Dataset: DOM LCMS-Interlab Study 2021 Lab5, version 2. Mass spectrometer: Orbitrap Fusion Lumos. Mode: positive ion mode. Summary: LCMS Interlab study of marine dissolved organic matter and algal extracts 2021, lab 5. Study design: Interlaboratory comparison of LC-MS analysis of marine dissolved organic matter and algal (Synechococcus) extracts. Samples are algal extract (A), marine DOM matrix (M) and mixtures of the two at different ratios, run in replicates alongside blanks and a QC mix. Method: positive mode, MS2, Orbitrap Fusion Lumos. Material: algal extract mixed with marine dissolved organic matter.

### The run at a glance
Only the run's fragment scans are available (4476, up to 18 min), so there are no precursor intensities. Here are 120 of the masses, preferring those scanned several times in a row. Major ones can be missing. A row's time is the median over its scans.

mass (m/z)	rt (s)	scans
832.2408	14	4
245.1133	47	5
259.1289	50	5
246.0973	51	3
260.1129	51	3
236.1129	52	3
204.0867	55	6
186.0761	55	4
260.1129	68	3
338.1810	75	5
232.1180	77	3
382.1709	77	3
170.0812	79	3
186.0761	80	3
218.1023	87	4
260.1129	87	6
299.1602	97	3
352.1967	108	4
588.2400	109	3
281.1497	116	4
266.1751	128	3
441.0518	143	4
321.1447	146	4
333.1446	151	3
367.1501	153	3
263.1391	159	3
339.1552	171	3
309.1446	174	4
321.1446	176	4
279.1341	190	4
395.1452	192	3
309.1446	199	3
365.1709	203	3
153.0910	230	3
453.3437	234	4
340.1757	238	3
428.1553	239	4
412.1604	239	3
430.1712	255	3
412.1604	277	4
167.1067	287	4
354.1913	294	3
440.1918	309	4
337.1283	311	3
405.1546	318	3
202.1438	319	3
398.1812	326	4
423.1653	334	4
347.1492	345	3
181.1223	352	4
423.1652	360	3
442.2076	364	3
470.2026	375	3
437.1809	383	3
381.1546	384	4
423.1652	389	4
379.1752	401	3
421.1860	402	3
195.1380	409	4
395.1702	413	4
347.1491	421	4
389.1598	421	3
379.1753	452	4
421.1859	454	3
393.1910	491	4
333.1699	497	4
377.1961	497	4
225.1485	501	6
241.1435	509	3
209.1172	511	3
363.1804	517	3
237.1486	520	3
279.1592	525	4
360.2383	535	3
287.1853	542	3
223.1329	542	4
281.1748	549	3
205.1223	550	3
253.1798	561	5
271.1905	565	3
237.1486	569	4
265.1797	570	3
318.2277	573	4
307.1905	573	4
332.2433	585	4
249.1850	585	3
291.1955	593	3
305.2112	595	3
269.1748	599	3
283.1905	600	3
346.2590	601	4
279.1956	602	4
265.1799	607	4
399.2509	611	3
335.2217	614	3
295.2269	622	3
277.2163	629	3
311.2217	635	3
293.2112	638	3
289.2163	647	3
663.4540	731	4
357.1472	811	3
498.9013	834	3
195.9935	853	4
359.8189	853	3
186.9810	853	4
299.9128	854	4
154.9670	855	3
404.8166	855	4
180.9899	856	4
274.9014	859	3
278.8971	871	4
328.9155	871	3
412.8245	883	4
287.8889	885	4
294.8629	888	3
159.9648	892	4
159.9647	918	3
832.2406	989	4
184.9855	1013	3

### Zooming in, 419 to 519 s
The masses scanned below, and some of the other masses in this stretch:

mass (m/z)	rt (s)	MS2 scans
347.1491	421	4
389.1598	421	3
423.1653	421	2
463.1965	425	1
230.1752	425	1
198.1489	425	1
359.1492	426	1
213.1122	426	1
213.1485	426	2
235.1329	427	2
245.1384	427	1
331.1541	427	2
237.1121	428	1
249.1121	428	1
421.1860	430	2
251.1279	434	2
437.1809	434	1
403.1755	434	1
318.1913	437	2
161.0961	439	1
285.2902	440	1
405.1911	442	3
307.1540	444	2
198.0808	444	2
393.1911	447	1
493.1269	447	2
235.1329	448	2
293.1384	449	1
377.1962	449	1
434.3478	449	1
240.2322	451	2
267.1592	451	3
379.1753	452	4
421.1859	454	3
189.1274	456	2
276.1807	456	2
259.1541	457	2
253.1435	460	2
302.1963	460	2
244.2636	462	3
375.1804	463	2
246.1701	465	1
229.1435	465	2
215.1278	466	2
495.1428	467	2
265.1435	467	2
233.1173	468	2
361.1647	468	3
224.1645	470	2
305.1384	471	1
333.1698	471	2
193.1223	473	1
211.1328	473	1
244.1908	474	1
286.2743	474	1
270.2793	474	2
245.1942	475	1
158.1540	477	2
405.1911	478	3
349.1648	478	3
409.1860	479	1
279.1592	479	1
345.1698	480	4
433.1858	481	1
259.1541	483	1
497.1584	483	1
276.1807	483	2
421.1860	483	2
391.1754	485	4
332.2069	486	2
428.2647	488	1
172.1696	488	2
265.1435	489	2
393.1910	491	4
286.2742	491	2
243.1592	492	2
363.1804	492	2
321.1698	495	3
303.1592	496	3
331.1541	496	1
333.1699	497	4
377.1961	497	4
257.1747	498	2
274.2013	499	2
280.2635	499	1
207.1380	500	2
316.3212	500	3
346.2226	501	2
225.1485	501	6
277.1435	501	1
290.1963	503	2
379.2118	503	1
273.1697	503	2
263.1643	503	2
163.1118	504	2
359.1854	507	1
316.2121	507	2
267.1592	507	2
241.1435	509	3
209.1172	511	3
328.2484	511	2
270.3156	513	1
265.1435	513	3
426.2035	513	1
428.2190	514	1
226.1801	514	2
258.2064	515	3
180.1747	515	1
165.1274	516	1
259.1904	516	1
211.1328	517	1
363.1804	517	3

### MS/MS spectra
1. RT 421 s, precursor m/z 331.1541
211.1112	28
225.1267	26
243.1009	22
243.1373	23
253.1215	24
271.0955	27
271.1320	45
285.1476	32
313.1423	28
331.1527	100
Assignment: Composition C19H23O5+; not identified further. Estimated probability 1.00.
Annotated peaks: 211.1112 C15H15O+ (C4H8O4 lost); 225.1267 C16H17O+ (C3H6O4 lost); 243.1009 C15H15O3+ (C4H8O2 lost); 243.1373 C16H19O2+ (C3H4O3 lost); 253.1215 C17H17O2+ (C2H6O3 lost); 271.0955 C16H15O4+ (C3H8O lost); 271.1320 C17H19O3+ (C2H4O2 lost); 285.1476 C18H21O3+ (CH2O2 lost); 313.1423 C19H21O4+ (H2O lost); 331.1527 C19H23O5+ (precursor)

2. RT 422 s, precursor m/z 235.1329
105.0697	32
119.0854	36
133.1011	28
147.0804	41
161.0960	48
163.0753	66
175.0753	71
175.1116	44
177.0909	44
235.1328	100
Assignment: Composition C14H19O3+; not identified further. Estimated probability 1.00.
Annotated peaks: 105.0697 C8H9+ (C6H10O3 lost); 119.0854 C9H11+ (C5H8O3 lost); 133.1011 C10H13+ (C4H6O3 lost); 147.0804 C10H11O+ (C4H8O2 lost); 161.0960 C11H13O+ (C3H6O2 lost); 163.0753 C10H11O2+ (C4H8O lost); 175.0753 C11H11O2+ (C3H8O lost); 175.1116 C12H15O+ (C2H4O2 lost); 177.0909 C11H13O2+ (C3H6O lost); 235.1328 C14H19O3+ (precursor)

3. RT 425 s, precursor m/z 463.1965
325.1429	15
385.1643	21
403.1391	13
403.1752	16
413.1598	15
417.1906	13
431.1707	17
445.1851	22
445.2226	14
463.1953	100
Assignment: Composition C24H31O9+; not identified further. Estimated probability 0.99.
Annotated peaks: 325.1429 C20H21O4+ (C4H10O5 lost); 385.1643 C22H25O6+ (C2H6O3 lost); 403.1391 C21H23O8+ (C3H8O lost); 403.1752 C22H27O7+ (C2H4O2 lost); 413.1598 C23H25O7+; 417.1906 C23H29O7+ (CH2O2 lost); 445.1851 C24H29O8+ (H2O lost); 463.1953 C24H31O9+ (precursor)

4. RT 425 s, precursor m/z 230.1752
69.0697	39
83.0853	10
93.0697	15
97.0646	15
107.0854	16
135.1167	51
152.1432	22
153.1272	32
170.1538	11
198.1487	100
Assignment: C12H24NO3+; most likely C12H23NO3 as [M+H]+. No structure assigned. Estimated probability 0.97. Class: Fatty Acyls.
Annotated peaks: 69.0697 C5H9+ (C7H15NO3 lost); 83.0853 C6H11+ (C6H13NO3 lost); 93.0697 C7H9+; 97.0646 C6H9O+ (C6H15NO2 lost); 107.0854 C8H11+; 135.1167 C10H15+; 152.1432 C10H18N+ (C2H6O3 lost); 153.1272 C10H17O+ (C2H7NO2 lost); 170.1538 C10H20NO+ (C2H4O2 lost); 198.1487 C11H20NO2+ (CH4O lost)

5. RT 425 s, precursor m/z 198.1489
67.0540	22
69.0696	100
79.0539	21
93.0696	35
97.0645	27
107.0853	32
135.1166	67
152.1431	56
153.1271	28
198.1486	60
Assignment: Composition C11H20NO2+; not identified further. Estimated probability 1.00.
Annotated peaks: 67.0540 C5H7+ (C6H13NO2 lost); 69.0696 C5H9+ (C6H11NO2 lost); 79.0539 C6H7+ (C5H13NO2 lost); 93.0696 C7H9+ (C4H11NO2 lost); 97.0645 C6H9O+ (C5H11NO lost); 107.0853 C8H11+ (C3H9NO2 lost); 135.1166 C10H15+ (CH5NO2 lost); 152.1431 C10H18N+ (CH2O2 lost); 153.1271 C10H17O+ (CH3NO lost); 198.1486 C11H20NO2+ (precursor)

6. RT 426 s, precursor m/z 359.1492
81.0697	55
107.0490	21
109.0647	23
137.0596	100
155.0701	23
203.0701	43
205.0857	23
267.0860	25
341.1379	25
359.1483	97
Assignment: Composition C20H23O6+; not identified further. Estimated probability 1.00.
Annotated peaks: 81.0697 C6H9+; 107.0490 C7H7O+; 109.0647 C7H9O+; 137.0596 C8H9O2+; 155.0701 C8H11O3+; 203.0701 C12H11O3+ (C8H12O3 lost); 205.0857 C12H13O3+ (C8H10O3 lost); 267.0860 C13H15O6+ (C7H8 lost); 341.1379 C20H21O5+ (H2O lost); 359.1483 C20H23O6+ (precursor)

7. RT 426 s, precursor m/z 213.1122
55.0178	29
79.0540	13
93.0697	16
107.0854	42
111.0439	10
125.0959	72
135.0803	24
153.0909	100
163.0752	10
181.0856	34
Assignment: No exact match. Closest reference: Genipin, COC(=O)C1=COC(O)C2C(CO)=CCC12 ([M+H-H2O]+ 209.0808), shifted by +4.0313 (+H4). 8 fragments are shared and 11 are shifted. Ion formula C11H17O4+. The scaffold is a hypothesis.
Annotated peaks: 55.0178 C3H3O+ (C8H14O3 lost); 79.0540 C6H7+ (C5H10O4 lost); 93.0697 C7H9+ (C4H8O4 lost); 107.0854 C8H11+ (C3H6O4 lost); 125.0959 C8H13O+ (C3H4O3 lost); 135.0803 C9H11O+ (C2H6O3 lost); 153.0909 C9H13O2+ (C2H4O2 lost); 163.0752 C10H11O2+; 181.0856 C10H13O3+ (CH4O lost)

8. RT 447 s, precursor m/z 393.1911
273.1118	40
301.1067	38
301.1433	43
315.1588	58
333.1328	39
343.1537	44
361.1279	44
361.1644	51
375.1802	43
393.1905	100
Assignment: C21H29O7+; most likely C21H28O7 as [M+H]+. No structure assigned. Estimated probability 0.76.
Annotated peaks: 273.1118 C16H17O4+ (C5H12O3 lost); 301.1433 C18H21O4+ (C3H8O3 lost); 315.1588 C19H23O4+ (C2H6O3 lost); 333.1328 C18H21O6+ (C3H8O lost); 343.1537 C20H23O5+; 361.1644 C20H25O6+ (CH4O lost); 375.1802 C21H27O6+ (H2O lost); 393.1905 C21H29O7+ (precursor)

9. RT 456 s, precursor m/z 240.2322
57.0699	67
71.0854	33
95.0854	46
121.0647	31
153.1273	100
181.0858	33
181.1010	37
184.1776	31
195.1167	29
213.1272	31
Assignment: Composition C15H30NO+; not identified further. Some main peaks are unassigned, so the spectrum may be mixed.

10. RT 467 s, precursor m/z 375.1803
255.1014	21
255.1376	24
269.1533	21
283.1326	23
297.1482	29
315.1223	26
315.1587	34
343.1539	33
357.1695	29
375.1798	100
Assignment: Composition C21H27O6+; not identified further. Estimated probability 1.00.
Annotated peaks: 255.1014 C16H15O3+ (C5H12O3 lost); 255.1376 C17H19O2+ (C4H8O4 lost); 269.1533 C18H21O2+ (C3H6O4 lost); 283.1326 C18H19O3+ (C3H8O3 lost); 297.1482 C19H21O3+ (C2H6O3 lost); 315.1223 C18H19O5+ (C3H8O lost); 315.1587 C19H23O4+ (C2H4O2 lost); 343.1539 C20H23O5+ (CH4O lost); 357.1695 C21H25O5+ (H2O lost); 375.1798 C21H27O6+ (precursor)

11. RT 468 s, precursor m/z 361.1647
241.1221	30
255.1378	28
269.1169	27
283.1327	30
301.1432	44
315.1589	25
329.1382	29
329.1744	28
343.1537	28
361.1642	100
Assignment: C20H25O6+; most likely C20H24O6 as [M+H]+. No structure assigned. Estimated probability 0.88.
Annotated peaks: 241.1221 C16H17O2+ (C4H8O4 lost); 255.1378 C17H19O2+ (C3H6O4 lost); 269.1169 C17H17O3+ (C3H8O3 lost); 283.1327 C18H19O3+ (C2H6O3 lost); 301.1432 C18H21O4+ (C2H4O2 lost); 315.1589 C19H23O4+ (CH2O2 lost); 329.1382 C19H21O5+ (CH4O lost); 343.1537 C20H23O5+ (H2O lost); 361.1642 C20H25O6+ (precursor)

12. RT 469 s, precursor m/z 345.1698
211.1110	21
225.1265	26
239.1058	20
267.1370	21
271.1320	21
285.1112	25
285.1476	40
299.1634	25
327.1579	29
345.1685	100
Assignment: Composition C20H25O5+; not identified further. Estimated probability 1.00.
Annotated peaks: 211.1110 C15H15O+ (C5H10O4 lost); 225.1265 C16H17O+ (C4H8O4 lost); 239.1058 C16H15O2+ (C4H10O3 lost); 267.1370 C18H19O2+ (C2H6O3 lost); 271.1320 C17H19O3+ (C3H6O2 lost); 285.1112 C17H17O4+ (C3H8O lost); 285.1476 C18H21O3+ (C2H4O2 lost); 299.1634 C19H23O3+ (CH2O2 lost); 327.1579 C20H23O4+ (H2O lost); 345.1685 C20H25O5+ (precursor)

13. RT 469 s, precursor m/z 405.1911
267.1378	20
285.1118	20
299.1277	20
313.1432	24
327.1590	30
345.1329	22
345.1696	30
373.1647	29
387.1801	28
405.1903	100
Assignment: C22H29O7+; most likely C22H28O7 as [M+H]+. No structure assigned. Estimated probability 0.89.
Annotated peaks: 267.1378 C18H19O2+ (C4H10O5 lost); 285.1118 C17H17O4+ (C5H12O3 lost); 299.1277 C18H19O4+ (C4H10O3 lost); 313.1432 C19H21O4+ (C3H8O3 lost); 327.1590 C20H23O4+ (C2H6O3 lost); 345.1329 C19H21O6+ (C3H8O lost); 345.1696 C20H25O5+ (C2H4O2 lost); 373.1647 C21H25O6+ (CH4O lost); 387.1801 C22H27O6+ (H2O lost); 405.1903 C22H29O7+ (precursor)

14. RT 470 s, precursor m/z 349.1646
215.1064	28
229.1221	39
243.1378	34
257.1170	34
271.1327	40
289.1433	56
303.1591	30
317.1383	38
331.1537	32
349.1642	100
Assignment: Composition C19H25O6+; not identified further. Estimated probability 1.00.
Annotated peaks: 215.1064 C14H15O2+ (C5H10O4 lost); 229.1221 C15H17O2+ (C4H8O4 lost); 243.1378 C16H19O2+ (C3H6O4 lost); 257.1170 C16H17O3+ (C3H8O3 lost); 271.1327 C17H19O3+ (C2H6O3 lost); 289.1433 C17H21O4+ (C2H4O2 lost); 303.1591 C18H23O4+ (CH2O2 lost); 317.1383 C18H21O5+ (CH4O lost); 331.1537 C19H23O5+ (H2O lost); 349.1642 C19H25O6+ (precursor)

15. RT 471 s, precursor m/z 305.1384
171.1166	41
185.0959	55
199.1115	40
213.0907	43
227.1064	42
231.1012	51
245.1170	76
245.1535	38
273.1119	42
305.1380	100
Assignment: Composition C17H21O5+; not identified further. Estimated probability 1.00.
Annotated peaks: 171.1166 C13H15+ (C4H6O5 lost); 185.0959 C13H13O+ (C4H8O4 lost); 199.1115 C14H15O+ (C3H6O4 lost); 213.0907 C14H13O2+ (C3H8O3 lost); 227.1064 C15H15O2+ (C2H6O3 lost); 231.1012 C14H15O3+ (C3H6O2 lost); 245.1170 C15H17O3+ (C2H4O2 lost); 273.1119 C16H17O4+ (CH4O lost); 305.1380 C17H21O5+ (precursor)

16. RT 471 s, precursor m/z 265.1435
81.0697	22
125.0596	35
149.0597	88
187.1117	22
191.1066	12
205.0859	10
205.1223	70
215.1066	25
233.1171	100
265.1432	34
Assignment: Composition C15H21O4+; not identified further. Estimated probability 1.00.
Annotated peaks: 81.0697 C6H9+ (C9H12O4 lost); 125.0596 C7H9O2+ (C8H12O2 lost); 149.0597 C9H9O2+ (C6H12O2 lost); 187.1117 C13H15O+ (C2H6O3 lost); 191.1066 C12H15O2+ (C3H6O2 lost); 205.0859 C12H13O3+ (C3H8O lost); 205.1223 C13H17O2+ (C2H4O2 lost); 215.1066 C14H15O2+; 233.1171 C14H17O3+ (CH4O lost); 265.1432 C15H21O4+ (precursor)

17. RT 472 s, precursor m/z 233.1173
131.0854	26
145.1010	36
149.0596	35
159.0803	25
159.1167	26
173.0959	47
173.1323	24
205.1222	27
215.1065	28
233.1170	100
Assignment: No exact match. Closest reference: parthenolide, C=C1C(=O)OC2C1CCC(C)=CCCC1(C)OC21 ([M+H-H2O]+ 231.1380), shifted by +1.9793 (+O -CH2). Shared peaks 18, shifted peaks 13. That gives C14H17O3+. Treat the relationship as a lead only.
Annotated peaks: 131.0854 C10H11+ (C4H6O3 lost); 145.1010 C11H13+ (C3H4O3 lost); 149.0596 C9H9O2+ (C5H8O lost); 159.0803 C11H11O+ (C3H6O2 lost); 159.1167 C12H15+ (C2H2O3 lost); 173.0959 C12H13O+ (C2H4O2 lost); 205.1222 C13H17O2+ (CO lost); 215.1065 C14H15O2+ (H2O lost); 233.1170 C14H17O3+ (precursor)

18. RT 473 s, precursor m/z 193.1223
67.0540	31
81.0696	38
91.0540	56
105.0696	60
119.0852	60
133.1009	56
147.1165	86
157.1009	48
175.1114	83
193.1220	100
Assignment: Composition C12H17O2+; not identified further. Estimated probability 1.00.
Annotated peaks: 67.0540 C5H7+ (C7H10O2 lost); 81.0696 C6H9+ (C6H8O2 lost); 91.0540 C7H7+ (C5H10O2 lost); 105.0696 C8H9+ (C4H8O2 lost); 119.0852 C9H11+ (C3H6O2 lost); 133.1009 C10H13+ (C2H4O2 lost); 147.1165 C11H15+ (CH2O2 lost); 157.1009 C12H13+ (2 H2O lost); 175.1114 C12H15O+ (H2O lost); 193.1220 C12H17O2+ (precursor)

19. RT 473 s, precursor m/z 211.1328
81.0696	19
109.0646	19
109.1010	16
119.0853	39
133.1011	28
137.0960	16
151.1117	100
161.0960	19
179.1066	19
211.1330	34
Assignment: Composition C12H19O3+; not identified further. Estimated probability 1.00.
Annotated peaks: 81.0696 C6H9+ (C6H10O3 lost); 109.0646 C7H9O+ (C5H10O2 lost); 109.1010 C8H13+ (C4H6O3 lost); 119.0853 C9H11+ (C3H8O3 lost); 133.1011 C10H13+ (C2H6O3 lost); 137.0960 C9H13O+ (C3H6O2 lost); 151.1117 C10H15O+ (C2H4O2 lost); 161.0960 C11H13O+; 179.1066 C11H15O2+ (CH4O lost); 211.1330 C12H19O3+ (precursor)

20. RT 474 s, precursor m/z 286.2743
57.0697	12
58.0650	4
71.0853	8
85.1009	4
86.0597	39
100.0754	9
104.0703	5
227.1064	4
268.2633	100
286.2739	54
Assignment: C17H36NO2+; most likely C17H35NO2 as [M+H]+. No structure assigned. Estimated probability 0.87.
Annotated peaks: 57.0697 C4H9+; 71.0853 C5H11+; 86.0597 C4H8NO+; 100.0754 C5H10NO+ (C12H26O lost); 104.0703 C4H10NO2+ (C13H26 lost); 268.2633 C17H34NO+ (H2O lost); 286.2739 C17H36NO2+ (precursor)

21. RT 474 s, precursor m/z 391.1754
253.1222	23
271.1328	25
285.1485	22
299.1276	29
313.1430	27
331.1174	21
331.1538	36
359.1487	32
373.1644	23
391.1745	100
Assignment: C21H27O7+; most likely C21H26O7 as [M+H]+. No structure assigned. Estimated probability 0.87.
Annotated peaks: 253.1222 C17H17O2+ (C4H10O5 lost); 271.1328 C17H19O3+ (C4H8O4 lost); 285.1485 C18H21O3+ (C3H6O4 lost); 299.1276 C18H19O4+ (C3H8O3 lost); 313.1430 C19H21O4+ (C2H6O3 lost); 331.1174 C18H19O6+ (C3H8O lost); 331.1538 C19H23O5+ (C2H4O2 lost); 359.1487 C20H23O6+ (CH4O lost); 373.1644 C21H25O6+ (H2O lost); 391.1745 C21H27O7+ (precursor)

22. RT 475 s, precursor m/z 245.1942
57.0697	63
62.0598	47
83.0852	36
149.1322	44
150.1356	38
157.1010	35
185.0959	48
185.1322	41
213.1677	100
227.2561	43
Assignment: Composition C13H26NO3+; not identified further. The selected precursor is its M+1 isotope peak.

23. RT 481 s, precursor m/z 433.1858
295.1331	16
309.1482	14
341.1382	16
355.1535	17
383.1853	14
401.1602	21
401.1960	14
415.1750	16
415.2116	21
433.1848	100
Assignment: C23H29O8+; most likely C23H28O8 as [M+H]+. No structure assigned. Estimated probability 0.70.
Annotated peaks: 295.1331 C19H19O3+ (C4H10O5 lost); 309.1482 C20H21O3+ (C3H8O5 lost); 341.1382 C20H21O5+ (C3H8O3 lost); 355.1535 C21H23O5+ (C2H6O3 lost); 415.1750 C23H27O7+ (H2O lost); 433.1848 C23H29O8+ (precursor)

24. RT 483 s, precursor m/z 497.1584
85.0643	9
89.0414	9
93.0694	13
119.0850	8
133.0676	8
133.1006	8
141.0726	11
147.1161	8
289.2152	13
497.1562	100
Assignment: By mass alone: 133.1006 C10H13+, 119.0850 C9H11+, 93.0694 C7H9+, 85.0643 C5H9O+. Ranked ion formulas (unconfirmed): C22H29N2O9S+, score 0.17.

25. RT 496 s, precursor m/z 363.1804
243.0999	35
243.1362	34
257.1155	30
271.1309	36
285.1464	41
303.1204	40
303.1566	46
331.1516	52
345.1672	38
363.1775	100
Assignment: Composition C20H27O6+; not identified further. Another ion of the same compound would help confirm this.

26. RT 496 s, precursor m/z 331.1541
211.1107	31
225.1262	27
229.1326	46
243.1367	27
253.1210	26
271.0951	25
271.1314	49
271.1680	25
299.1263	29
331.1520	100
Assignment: Composition C19H23O5+; not identified further. Estimated probability 1.00.
Annotated peaks: 211.1107 C15H15O+ (C4H8O4 lost); 225.1262 C16H17O+ (C3H6O4 lost); 243.1367 C16H19O2+ (C3H4O3 lost); 253.1210 C17H17O2+ (C2H6O3 lost); 271.0951 C16H15O4+ (C3H8O lost); 331.1520 C19H23O5+ (precursor)

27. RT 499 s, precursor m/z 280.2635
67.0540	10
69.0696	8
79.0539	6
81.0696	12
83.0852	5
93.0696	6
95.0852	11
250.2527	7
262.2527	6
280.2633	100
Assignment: Tentatively the lipid SPB 18:2;O2 (C18H35NO2, [M+H-H2O]+). Estimated probability 0.65.
Annotated peaks: 67.0540 C5H7+; 69.0696 C5H9+; 79.0539 C6H7+; 81.0696 C6H9+ (C12H25NO lost); 83.0852 C6H11+ (C12H23NO lost); 93.0696 C7H9+ (C11H25NO lost); 95.0852 C7H11+ (C11H23NO lost); 250.2527 C17H32N+ (CH2O lost); 262.2527 C18H32N+ (H2O lost); 280.2633 C18H34NO+ (precursor)

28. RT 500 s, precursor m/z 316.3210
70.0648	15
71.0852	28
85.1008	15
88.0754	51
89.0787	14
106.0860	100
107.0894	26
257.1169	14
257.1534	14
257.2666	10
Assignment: Tentative composition C19H42NO2+. Estimated probability 0.85.
Annotated peaks: 71.0852 C5H11+; 85.1008 C6H13+

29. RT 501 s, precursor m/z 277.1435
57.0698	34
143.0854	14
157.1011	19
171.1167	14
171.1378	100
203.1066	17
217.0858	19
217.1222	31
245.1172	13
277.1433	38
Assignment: Composition C16H21O4+; not identified further. Estimated probability 0.99.
Annotated peaks: 57.0698 C4H9+; 143.0854 C11H11+ (C5H10O4 lost); 157.1011 C12H13+ (C4H8O4 lost); 171.1167 C13H15+ (C3H6O4 lost); 203.1066 C13H15O2+ (C3H6O2 lost); 217.0858 C13H13O3+ (C3H8O lost); 217.1222 C14H17O2+ (C2H4O2 lost); 245.1172 C15H17O3+ (CH4O lost); 277.1433 C16H21O4+ (precursor)

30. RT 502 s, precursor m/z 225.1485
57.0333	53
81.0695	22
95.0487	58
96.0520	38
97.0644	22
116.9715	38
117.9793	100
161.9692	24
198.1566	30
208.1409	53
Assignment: C13H21O3+; most likely C13H20O3 as [M+H]+. No structure assigned. Some main peaks are unassigned, so the spectrum may be mixed.

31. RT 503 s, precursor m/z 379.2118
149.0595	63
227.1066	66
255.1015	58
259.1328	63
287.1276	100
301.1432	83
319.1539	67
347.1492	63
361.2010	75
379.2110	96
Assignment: Tentative composition C21H31O6+. Estimated probability 0.64.
Annotated peaks: 149.0595 C9H9O2+; 259.1328 C16H19O3+ (C5H12O3 lost); 301.1432 C18H21O4+; 319.1539 C18H23O5+ (C3H8O lost); 361.2010 C21H29O5+ (H2O lost); 379.2110 C21H31O6+ (precursor)

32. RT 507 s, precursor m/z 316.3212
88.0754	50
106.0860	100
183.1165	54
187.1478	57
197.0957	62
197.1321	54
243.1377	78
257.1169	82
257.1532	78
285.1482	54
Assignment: Tentative composition C19H42NO2+. A better scan would help confirm this. Some main peaks are unassigned, so the spectrum may be mixed.

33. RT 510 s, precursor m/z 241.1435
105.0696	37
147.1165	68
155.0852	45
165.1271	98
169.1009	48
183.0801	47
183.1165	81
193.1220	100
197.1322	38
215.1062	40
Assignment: C13H21O4+; most likely C13H20O4 as [M+H]+. No structure assigned. Estimated probability 0.85.
Annotated peaks: 105.0696 C8H9+ (C5H12O4 lost); 147.1165 C11H15+ (C2H6O4 lost); 155.0852 C12H11+; 165.1271 C11H17O+ (C2H4O3 lost); 169.1009 C13H13+; 193.1220 C12H17O2+ (CH4O2 lost)
Possible structures for C13H20O4 [M+H]+ (probability): hydroxymethyl 2-(3-oxo-2-pent-2-enylcyclopentyl)acetate, CCC=CCC1C(=O)CCC1CC(=O)OCO: 0.13; not listed: 0.87

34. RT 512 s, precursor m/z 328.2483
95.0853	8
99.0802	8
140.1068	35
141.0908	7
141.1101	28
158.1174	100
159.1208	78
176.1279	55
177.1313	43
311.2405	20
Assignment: [M+H]+ of C18H33NO4; a weak lead is CC(C)CC1NC(=O)CCCCCCCC(C)OC(=O)CC1O or something close to it. Estimated probability 0.60.
Annotated peaks: 95.0853 C7H11+; 99.0802 C6H11O+; 140.1068 C8H14NO+ (C10H20O3 lost); 141.0908 C8H13O2+ (C10H21NO2 lost); 158.1174 C8H16NO2+ (C10H18O2 lost); 176.1279 C8H18NO3+ (C10H16O lost)

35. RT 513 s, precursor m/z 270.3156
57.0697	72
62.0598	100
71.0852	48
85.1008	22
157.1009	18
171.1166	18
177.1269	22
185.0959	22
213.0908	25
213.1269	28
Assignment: Tentative composition C18H40N+. Some main peaks are unassigned, so the spectrum may be mixed.

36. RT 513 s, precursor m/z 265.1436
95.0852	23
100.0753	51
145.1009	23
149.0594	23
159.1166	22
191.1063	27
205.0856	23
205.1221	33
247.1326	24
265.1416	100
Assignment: Composition C15H21O4+; not identified further. Estimated probability 1.00.
Annotated peaks: 95.0852 C7H11+ (C8H10O4 lost); 145.1009 C11H13+ (C4H8O4 lost); 149.0594 C9H9O2+ (C6H12O2 lost); 159.1166 C12H15+ (C3H6O4 lost); 191.1063 C12H15O2+ (C3H6O2 lost); 205.0856 C12H13O3+ (C3H8O lost); 205.1221 C13H17O2+ (C2H4O2 lost); 247.1326 C15H19O3+ (H2O lost); 265.1416 C15H21O4+ (precursor)

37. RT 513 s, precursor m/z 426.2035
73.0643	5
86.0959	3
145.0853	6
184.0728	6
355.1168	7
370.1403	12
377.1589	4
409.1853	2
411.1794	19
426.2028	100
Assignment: Precursor loses C4H8 to 370.1403. By mass alone: 145.0853 C7H13O3+, 86.0959 C5H12N+, 73.0643 C4H9O+. Ranked ion formulas (unconfirmed): C21H33NO6P+, score 0.13.

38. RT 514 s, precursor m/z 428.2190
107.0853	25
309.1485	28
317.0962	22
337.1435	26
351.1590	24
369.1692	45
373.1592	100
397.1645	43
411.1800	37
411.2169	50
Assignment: By mass alone: 107.0853 C8H11+.

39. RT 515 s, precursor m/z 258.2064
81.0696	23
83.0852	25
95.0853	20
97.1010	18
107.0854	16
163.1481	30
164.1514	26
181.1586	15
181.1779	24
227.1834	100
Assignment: Composition C14H28NO3+; not identified further. A better scan would help confirm this. Estimated probability 0.98.
Annotated peaks: 81.0696 C6H9+ (C8H19NO3 lost); 83.0852 C6H11+ (C8H17NO3 lost); 95.0853 C7H11+ (C7H17NO3 lost); 97.1010 C7H13+ (C7H15NO3 lost); 107.0854 C8H11+; 163.1481 C12H19+; 181.1586 C12H21O+ (C2H7NO2 lost)

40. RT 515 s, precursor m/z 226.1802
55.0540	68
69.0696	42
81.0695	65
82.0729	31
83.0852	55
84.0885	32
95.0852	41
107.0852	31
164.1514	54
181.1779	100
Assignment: Tentative composition C13H24NO2+. Some main peaks are unassigned, so the spectrum may be mixed.

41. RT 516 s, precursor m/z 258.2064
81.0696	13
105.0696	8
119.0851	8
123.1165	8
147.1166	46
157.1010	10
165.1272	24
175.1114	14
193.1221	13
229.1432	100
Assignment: Composition C14H28NO3+; not identified further. A better scan would help confirm this. Some main peaks are unassigned, so the spectrum may be mixed.

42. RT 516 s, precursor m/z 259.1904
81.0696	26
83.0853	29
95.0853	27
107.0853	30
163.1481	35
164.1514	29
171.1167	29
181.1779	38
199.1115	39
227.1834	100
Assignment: Tentative composition C14H27O4+. Estimated probability 0.64.
Annotated peaks: 81.0696 C6H9+ (C8H18O4 lost); 83.0853 C6H11+ (C8H16O4 lost); 95.0853 C7H11+ (C7H16O4 lost); 107.0853 C8H11+; 163.1481 C12H19+; 171.1167 C13H15+

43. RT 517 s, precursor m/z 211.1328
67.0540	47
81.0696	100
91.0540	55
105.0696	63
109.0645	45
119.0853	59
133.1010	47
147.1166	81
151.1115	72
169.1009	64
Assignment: Composition C12H19O3+; not identified further. A better scan would help confirm this. Estimated probability 0.98.
Annotated peaks: 67.0540 C5H7+ (C7H12O3 lost); 81.0696 C6H9+ (C6H10O3 lost); 91.0540 C7H7+ (C5H12O3 lost); 105.0696 C8H9+ (C4H10O3 lost); 109.0645 C7H9O+ (C5H10O2 lost); 119.0853 C9H11+ (C3H8O3 lost); 133.1010 C10H13+ (C2H6O3 lost); 147.1166 C11H15+ (CH2O2 + H2O lost); 151.1115 C10H15O+ (C2H4O2 lost)
Possible structures for C12H18O3 [M+H]+ (probability): Jasmonic acid, CCC=CCC1C(=O)CCC1CC(=O)O: 0.11; not listed: 0.89

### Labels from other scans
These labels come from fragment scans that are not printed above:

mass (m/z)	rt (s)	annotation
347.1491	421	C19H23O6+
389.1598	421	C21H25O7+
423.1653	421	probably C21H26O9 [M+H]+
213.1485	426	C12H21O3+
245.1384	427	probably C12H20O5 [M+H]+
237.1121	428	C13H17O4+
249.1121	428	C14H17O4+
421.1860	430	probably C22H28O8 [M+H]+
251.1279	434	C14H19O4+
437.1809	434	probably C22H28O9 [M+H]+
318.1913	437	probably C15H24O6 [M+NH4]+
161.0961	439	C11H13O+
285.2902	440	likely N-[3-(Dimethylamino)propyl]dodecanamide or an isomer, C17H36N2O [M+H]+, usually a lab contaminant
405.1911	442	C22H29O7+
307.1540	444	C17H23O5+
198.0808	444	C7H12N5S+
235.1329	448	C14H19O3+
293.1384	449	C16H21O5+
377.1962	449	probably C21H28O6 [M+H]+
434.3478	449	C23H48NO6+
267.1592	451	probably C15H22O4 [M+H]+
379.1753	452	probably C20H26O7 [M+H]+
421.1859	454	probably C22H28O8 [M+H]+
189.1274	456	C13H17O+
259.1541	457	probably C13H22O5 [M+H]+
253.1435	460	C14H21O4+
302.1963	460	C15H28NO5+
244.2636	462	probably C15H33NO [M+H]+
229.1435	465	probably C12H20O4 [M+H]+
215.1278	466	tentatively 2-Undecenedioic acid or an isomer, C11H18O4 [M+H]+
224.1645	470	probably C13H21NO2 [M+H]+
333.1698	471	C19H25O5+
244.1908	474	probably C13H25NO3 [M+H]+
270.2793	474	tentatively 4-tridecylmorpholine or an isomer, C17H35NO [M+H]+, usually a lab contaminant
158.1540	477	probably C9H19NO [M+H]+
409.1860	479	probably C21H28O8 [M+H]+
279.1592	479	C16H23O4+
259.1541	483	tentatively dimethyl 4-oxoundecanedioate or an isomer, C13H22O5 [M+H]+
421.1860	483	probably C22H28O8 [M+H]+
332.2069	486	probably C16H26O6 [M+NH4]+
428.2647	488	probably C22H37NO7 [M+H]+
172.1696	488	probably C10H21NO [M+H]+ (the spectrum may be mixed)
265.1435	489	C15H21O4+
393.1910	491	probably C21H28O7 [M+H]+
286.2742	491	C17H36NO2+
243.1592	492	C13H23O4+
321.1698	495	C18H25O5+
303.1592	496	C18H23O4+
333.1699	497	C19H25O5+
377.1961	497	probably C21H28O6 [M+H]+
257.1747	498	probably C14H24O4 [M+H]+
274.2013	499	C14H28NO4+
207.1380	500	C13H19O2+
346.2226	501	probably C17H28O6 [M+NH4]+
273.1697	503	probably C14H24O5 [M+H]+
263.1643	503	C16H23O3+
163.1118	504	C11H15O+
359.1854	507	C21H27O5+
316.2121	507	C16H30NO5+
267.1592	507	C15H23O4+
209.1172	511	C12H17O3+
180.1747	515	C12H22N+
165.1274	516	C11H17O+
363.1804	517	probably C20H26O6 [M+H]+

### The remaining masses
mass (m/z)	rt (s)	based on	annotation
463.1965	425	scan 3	C24H31O9+
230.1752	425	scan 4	probably C12H23NO3 [M+H]+
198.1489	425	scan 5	C11H20NO2+
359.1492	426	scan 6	C20H23O6+
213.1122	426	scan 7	C11H17O4+
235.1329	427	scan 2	C14H19O3+
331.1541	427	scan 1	C19H23O5+
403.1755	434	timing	probably [M+H-H2O]+ of the molecule that gives 421.1860 (C22H28O8)
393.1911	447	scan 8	probably C21H28O7 [M+H]+
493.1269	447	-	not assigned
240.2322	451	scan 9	probably C15H30NO+ (the spectrum may be mixed)
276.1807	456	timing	probably [M+NH4]+ of the molecule that gives 259.1541 (C13H22O5)
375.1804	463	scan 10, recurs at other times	C21H27O6+ (perhaps background, or a peak's tail)
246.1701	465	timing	probably [M+NH4]+ of the molecule that gives 229.1435 (C12H20O4)
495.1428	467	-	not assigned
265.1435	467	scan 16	C15H21O4+
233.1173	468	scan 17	C14H17O3+
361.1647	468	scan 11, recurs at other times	probably C20H24O6 [M+H]+ (perhaps background, or a peak's tail)
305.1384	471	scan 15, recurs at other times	C17H21O5+ (perhaps background, or a peak's tail)
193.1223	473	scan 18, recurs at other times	C12H17O2+ (perhaps background, or a peak's tail)
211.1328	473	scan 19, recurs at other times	C12H19O3+ (perhaps background, or a peak's tail)
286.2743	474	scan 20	probably C17H35NO2 [M+H]+
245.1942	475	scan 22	perhaps an isotope peak of C13H26NO3+
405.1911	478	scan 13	probably C22H28O7 [M+H]+
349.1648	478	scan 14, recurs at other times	C19H25O6+ (perhaps background, or a peak's tail)
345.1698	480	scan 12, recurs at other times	C20H25O5+ (perhaps background, or a peak's tail)
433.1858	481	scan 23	probably C23H28O8 [M+H]+
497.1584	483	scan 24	not assigned
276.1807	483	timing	probably [M+NH4]+ of the molecule that gives 259.1541 (tentatively dimethyl 4-oxoundecanedioate or an isomer)
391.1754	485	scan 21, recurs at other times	probably C21H26O7 [M+H]+ (perhaps background, or a peak's tail)
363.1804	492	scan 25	probably C20H27O6+
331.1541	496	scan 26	C19H23O5+
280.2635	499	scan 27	tentatively SPB 18:2;O2, C18H35NO2 [M+H-H2O]+
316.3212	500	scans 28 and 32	tentatively C19H42NO2+
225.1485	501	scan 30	probably C13H20O3 [M+H]+ (the spectrum may be mixed)
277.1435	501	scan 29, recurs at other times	C16H21O4+ (perhaps background, or a peak's tail)
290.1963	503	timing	probably [M+NH4]+ of the molecule that gives 273.1697 (C14H24O5)
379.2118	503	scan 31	tentatively C21H31O6+
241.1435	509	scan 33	probably C13H20O4 [M+H]+
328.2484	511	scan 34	tentatively CC(C)CC1NC(=O)CCCCCCCC(C)OC(=O)CC1O or an isomer, C18H33NO4 [M+H]+
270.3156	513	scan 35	tentatively C18H40N+ (the spectrum may be mixed)
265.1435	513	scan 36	C15H21O4+
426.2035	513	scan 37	not assigned
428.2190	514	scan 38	not assigned
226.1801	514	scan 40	tentatively C13H24NO2+ (the spectrum may be mixed)
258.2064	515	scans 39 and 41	probably C14H28NO3+
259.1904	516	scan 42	tentatively C14H27O4+
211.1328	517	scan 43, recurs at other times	probably C12H19O3+ (perhaps background, or a peak's tail)

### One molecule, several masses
- At 430 s, 2 masses probably come from one molecule, C22H28O8: 421.1860 [M+H]+ and 403.1755 [M+H-H2O]+.
- At 457 s, 2 masses probably come from one molecule, C13H22O5: 259.1541 [M+H]+ and 276.1807 [M+NH4]+.
- At 465 s, 2 masses probably come from one molecule, C12H20O4: 229.1435 [M+H]+ and 246.1701 [M+NH4]+.
- At 483 s, 2 masses probably come from one molecule, tentatively dimethyl 4-oxoundecanedioate or an isomer (C13H22O5): 259.1541 [M+H]+ and 276.1807 [M+NH4]+.
- At 503 s, 2 masses probably come from one molecule, C14H24O5: 273.1697 [M+H]+ and 290.1963 [M+NH4]+.